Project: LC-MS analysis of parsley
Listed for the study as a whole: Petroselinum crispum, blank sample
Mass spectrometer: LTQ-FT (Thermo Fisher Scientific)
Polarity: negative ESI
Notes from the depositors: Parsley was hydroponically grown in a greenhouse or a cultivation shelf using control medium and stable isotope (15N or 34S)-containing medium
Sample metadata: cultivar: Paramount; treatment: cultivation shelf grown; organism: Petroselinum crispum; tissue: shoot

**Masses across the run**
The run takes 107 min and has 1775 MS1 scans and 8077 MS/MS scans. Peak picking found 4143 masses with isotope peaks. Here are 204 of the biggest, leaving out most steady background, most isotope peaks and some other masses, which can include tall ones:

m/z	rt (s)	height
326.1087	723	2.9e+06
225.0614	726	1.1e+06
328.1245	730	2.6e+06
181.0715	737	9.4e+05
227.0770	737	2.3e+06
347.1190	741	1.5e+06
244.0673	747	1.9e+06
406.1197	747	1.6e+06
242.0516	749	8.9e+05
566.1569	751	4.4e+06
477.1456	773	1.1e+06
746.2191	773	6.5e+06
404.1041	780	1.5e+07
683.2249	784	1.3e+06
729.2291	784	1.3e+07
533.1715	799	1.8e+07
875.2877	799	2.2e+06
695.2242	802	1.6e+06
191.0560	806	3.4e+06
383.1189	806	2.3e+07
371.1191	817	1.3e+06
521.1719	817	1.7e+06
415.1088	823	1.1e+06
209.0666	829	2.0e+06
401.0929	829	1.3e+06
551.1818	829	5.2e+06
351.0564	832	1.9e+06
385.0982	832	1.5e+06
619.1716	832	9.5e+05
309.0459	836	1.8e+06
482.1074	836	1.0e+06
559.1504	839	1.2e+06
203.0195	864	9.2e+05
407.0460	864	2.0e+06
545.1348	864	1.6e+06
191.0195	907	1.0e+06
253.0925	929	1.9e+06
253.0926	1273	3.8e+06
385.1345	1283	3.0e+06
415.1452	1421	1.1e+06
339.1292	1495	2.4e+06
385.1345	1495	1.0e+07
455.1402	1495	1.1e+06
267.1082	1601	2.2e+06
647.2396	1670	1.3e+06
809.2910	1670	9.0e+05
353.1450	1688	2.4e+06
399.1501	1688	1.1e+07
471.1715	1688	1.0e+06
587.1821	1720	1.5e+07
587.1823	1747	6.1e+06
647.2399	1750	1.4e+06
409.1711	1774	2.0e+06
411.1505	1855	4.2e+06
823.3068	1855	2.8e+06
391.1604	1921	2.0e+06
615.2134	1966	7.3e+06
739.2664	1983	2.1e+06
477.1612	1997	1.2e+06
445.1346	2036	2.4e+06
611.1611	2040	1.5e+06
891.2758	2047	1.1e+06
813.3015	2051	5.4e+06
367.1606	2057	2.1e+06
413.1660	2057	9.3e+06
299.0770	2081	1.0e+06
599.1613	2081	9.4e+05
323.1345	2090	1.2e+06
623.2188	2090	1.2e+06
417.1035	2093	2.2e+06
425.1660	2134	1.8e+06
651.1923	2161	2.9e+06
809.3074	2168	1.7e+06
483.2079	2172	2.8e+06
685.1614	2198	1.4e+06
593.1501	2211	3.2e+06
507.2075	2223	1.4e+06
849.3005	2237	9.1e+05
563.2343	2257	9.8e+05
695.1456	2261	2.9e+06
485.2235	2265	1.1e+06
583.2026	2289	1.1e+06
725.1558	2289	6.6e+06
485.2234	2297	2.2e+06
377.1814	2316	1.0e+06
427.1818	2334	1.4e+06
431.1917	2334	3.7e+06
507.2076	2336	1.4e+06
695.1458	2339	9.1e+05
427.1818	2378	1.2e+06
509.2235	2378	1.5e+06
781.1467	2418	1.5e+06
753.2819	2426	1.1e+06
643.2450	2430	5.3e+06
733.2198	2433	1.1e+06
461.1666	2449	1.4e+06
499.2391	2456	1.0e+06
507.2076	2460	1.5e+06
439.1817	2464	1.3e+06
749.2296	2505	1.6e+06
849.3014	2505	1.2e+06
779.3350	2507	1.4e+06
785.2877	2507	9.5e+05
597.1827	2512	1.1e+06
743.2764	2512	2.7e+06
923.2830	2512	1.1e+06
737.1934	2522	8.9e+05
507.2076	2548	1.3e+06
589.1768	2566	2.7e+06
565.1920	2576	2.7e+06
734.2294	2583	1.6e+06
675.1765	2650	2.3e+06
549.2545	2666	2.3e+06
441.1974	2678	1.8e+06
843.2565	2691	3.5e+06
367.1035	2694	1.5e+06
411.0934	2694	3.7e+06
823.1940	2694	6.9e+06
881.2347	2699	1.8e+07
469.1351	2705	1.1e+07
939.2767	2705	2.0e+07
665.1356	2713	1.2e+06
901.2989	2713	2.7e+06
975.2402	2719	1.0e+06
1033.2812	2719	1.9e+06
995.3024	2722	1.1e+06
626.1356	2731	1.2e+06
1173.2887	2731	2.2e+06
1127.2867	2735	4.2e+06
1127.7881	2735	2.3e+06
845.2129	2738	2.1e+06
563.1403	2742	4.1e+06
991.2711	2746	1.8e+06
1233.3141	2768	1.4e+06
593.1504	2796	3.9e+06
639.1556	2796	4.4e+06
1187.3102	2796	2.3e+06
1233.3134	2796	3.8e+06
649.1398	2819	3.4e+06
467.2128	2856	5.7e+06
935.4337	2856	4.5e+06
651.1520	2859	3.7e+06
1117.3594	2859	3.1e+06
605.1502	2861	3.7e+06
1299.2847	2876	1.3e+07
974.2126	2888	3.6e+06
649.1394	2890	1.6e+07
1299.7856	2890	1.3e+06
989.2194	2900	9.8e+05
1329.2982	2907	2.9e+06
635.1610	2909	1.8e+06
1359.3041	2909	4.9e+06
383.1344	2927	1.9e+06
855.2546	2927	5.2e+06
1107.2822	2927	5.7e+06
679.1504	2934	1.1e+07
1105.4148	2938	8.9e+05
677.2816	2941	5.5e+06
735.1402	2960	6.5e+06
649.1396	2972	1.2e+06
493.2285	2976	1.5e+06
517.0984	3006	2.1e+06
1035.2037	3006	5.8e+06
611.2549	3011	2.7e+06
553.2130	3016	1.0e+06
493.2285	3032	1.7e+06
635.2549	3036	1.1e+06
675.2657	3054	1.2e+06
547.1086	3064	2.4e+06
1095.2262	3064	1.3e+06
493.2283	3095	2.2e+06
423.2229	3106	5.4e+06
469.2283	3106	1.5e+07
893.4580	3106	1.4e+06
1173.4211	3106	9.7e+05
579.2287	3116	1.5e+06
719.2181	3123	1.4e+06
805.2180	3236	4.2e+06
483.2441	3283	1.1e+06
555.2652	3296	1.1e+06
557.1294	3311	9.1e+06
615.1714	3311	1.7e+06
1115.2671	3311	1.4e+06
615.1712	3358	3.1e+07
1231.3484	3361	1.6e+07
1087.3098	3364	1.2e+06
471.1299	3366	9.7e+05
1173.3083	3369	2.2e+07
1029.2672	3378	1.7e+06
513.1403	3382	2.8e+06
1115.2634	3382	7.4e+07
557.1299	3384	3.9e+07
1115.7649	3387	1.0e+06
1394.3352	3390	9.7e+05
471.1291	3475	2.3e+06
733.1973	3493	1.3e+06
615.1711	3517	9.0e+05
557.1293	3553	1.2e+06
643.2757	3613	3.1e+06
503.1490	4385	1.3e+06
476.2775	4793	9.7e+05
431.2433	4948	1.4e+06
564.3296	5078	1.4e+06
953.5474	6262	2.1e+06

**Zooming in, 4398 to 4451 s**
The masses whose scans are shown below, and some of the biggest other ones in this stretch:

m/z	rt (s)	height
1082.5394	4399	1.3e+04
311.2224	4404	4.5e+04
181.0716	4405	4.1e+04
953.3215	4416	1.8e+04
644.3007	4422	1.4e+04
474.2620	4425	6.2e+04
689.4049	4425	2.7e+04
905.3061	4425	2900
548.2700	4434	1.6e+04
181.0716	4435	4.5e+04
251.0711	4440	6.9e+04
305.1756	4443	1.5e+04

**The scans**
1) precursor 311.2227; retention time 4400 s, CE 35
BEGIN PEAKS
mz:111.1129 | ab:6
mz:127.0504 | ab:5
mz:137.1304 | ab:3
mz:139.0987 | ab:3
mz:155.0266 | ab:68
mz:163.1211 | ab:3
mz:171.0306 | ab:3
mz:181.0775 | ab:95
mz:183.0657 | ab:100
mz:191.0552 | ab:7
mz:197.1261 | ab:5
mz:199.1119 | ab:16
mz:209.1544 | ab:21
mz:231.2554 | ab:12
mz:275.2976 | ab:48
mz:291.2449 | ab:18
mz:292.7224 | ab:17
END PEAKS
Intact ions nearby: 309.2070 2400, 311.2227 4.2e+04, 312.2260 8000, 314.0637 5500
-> Tentative composition C18H31O4-. Some main peaks are unassigned, so the spectrum may be mixed.

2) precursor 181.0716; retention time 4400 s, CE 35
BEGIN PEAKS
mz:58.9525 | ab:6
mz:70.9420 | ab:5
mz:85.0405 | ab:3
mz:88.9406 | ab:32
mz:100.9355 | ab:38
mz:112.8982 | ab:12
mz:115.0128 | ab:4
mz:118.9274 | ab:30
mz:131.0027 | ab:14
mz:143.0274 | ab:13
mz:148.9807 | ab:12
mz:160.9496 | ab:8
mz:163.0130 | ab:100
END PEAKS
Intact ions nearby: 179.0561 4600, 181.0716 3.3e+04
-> Tentative composition C6H13O6-. Some main peaks are unassigned, so the spectrum may be mixed.

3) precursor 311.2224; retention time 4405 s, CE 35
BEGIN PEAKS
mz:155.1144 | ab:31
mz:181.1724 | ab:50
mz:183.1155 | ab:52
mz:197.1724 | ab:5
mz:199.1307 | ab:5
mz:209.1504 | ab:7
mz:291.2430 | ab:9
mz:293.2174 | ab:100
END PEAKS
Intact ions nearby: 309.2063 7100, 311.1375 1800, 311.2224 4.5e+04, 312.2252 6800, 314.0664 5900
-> Tentative composition C18H31O4-. Some main peaks are unassigned, so the spectrum may be mixed.

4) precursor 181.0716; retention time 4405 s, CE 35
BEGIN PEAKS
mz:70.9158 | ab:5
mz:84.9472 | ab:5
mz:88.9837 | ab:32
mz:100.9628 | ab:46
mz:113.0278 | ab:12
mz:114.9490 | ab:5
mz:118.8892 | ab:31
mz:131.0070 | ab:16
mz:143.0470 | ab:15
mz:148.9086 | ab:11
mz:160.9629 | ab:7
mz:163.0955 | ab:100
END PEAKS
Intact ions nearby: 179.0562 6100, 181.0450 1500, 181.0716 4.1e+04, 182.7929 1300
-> Tentative composition C6H13O6-. Some main peaks are unassigned, so the spectrum may be mixed.

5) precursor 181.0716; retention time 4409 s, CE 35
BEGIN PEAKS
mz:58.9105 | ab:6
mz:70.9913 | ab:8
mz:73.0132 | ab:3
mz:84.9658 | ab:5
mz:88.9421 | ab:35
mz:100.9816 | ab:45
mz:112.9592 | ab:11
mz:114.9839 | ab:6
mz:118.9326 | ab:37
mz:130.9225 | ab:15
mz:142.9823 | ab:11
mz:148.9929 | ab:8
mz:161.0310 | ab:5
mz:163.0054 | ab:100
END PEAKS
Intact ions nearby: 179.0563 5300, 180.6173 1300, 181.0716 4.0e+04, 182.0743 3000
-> Tentative composition C6H13O6-. A better scan would help confirm this. Some main peaks are unassigned, so the spectrum may be mixed.

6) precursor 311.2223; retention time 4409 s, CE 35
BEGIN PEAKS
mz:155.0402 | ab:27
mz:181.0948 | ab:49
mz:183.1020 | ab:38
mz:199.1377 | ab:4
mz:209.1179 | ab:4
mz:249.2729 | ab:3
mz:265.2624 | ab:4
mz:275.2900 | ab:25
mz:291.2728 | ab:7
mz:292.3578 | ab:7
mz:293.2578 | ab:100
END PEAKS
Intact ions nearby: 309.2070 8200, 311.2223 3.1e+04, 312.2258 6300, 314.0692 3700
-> Tentative composition C18H31O4-. A better scan would help confirm this. Some main peaks are unassigned, so the spectrum may be mixed.

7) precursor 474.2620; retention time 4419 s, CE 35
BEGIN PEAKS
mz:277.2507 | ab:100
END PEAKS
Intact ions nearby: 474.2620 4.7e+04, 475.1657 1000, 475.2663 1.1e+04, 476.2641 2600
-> The ion is C23H41NO7P-. A better scan would help confirm this.

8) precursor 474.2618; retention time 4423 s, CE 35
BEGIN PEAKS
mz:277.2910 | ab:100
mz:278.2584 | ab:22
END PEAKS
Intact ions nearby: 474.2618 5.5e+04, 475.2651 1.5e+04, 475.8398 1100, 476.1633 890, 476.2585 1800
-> Likely the lipid LPE 18:3 (C23H42NO7P, [M-H]-). A better scan would help confirm this. Estimated probability 0.78.
Annotated peaks: 277.2910: C20H37-

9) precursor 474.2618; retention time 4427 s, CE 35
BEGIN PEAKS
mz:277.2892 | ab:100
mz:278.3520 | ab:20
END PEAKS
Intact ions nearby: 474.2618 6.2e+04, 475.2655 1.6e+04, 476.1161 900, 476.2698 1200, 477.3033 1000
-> Likely the lipid LPE 18:3 (C23H42NO7P, [M-H]-). A better scan would help confirm this. Estimated probability 0.78.
Annotated peaks: 277.2892: C20H37-

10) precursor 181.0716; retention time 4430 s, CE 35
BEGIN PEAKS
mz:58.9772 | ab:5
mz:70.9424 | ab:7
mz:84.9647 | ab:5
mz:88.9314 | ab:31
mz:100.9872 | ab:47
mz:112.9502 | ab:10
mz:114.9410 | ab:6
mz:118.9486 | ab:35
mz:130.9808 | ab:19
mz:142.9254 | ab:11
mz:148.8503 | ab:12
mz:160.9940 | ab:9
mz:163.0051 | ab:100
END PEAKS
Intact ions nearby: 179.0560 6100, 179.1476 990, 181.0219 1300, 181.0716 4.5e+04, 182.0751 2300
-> Tentative composition C6H13O6-. Some main peaks are unassigned, so the spectrum may be mixed.

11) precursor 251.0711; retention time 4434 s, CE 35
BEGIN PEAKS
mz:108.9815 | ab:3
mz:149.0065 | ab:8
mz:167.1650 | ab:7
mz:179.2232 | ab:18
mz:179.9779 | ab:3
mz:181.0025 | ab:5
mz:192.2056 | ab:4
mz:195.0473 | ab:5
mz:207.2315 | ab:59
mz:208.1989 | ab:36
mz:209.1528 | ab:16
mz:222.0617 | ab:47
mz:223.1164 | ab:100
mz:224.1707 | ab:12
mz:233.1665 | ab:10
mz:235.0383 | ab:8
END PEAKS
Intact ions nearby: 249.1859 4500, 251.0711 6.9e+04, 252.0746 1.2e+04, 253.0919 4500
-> Tentative composition C16H11O3-. A better scan would help confirm this.

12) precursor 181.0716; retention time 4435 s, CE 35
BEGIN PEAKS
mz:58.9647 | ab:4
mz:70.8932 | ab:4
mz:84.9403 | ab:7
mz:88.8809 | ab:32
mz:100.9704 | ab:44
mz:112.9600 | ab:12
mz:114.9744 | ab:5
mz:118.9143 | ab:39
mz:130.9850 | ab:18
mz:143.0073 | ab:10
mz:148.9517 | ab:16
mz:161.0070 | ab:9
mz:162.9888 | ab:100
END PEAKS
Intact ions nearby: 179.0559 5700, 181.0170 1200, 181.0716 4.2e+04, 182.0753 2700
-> Tentative composition C6H13O6-. Some main peaks are unassigned, so the spectrum may be mixed.

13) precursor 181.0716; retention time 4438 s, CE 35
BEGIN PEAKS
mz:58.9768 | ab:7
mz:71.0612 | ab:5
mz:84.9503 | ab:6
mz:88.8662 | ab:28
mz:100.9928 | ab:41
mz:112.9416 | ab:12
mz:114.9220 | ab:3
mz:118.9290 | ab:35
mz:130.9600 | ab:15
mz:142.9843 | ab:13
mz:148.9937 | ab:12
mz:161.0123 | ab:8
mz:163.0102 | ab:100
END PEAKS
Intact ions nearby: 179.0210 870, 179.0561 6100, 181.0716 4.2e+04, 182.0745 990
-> Tentative composition C6H13O6-. Some main peaks are unassigned, so the spectrum may be mixed.

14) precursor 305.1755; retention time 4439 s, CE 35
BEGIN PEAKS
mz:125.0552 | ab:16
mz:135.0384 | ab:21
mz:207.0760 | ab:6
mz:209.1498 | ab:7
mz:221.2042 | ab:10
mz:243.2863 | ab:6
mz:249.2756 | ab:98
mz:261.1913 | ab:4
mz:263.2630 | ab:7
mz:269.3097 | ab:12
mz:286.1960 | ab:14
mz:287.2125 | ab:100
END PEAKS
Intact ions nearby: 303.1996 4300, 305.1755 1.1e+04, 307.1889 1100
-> The ion is C18H25O4-. A better scan would help confirm this. Some main peaks are unassigned, so the spectrum may be mixed.

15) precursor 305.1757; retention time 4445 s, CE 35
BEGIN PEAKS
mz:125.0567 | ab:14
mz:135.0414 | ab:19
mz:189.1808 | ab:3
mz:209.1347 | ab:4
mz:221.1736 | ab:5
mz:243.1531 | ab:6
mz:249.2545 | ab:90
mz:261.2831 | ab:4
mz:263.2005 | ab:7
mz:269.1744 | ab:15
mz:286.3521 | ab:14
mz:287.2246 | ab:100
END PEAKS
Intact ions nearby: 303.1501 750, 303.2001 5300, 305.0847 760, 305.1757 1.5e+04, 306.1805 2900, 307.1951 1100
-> The ion is C18H25O4-. A better scan would help confirm this. Some main peaks are unassigned, so the spectrum may be mixed.

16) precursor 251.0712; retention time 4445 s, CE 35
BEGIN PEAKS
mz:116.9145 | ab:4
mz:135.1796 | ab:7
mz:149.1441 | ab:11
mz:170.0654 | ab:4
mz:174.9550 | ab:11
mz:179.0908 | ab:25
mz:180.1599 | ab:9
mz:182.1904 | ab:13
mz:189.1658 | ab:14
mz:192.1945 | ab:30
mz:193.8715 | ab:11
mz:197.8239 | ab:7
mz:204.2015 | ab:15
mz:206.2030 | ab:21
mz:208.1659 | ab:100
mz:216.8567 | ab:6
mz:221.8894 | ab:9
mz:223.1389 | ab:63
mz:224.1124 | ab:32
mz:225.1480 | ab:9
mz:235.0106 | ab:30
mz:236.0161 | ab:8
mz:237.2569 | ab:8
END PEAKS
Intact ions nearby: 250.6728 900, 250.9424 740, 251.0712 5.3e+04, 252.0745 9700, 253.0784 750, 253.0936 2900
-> Tentative composition C16H11O3-. A better scan would help confirm this. Some main peaks are unassigned, so the spectrum may be mixed.

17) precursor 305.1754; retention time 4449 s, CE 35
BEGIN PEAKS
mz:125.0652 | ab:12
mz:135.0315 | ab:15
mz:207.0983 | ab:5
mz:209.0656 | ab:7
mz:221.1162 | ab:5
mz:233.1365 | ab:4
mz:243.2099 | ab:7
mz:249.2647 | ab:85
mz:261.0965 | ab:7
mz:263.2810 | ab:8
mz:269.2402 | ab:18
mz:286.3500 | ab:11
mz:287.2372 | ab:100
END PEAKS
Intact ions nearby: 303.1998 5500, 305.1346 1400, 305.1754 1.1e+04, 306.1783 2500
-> The ion is C18H25O4-. A better scan would help confirm this. Some main peaks are unassigned, so the spectrum may be mixed.

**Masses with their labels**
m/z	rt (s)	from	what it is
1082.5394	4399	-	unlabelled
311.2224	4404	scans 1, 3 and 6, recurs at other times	tentatively C18H31O4- (the spectrum may be mixed) (perhaps background, or a peak's tail)
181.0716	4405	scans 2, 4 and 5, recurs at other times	tentatively C6H13O6- (the spectrum may be mixed) (perhaps background, or a peak's tail)
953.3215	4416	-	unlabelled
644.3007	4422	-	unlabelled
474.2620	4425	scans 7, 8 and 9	likely LPE 18:3, C23H42NO7P [M-H]-
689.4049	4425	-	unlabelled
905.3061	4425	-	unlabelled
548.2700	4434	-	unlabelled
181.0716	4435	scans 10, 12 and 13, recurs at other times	tentatively C6H13O6- (the spectrum may be mixed) (perhaps background, or a peak's tail)
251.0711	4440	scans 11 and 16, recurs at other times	tentatively C16H11O3- (perhaps background, or a peak's tail)
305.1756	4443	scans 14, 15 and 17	probably C18H25O4- (the spectrum may be mixed)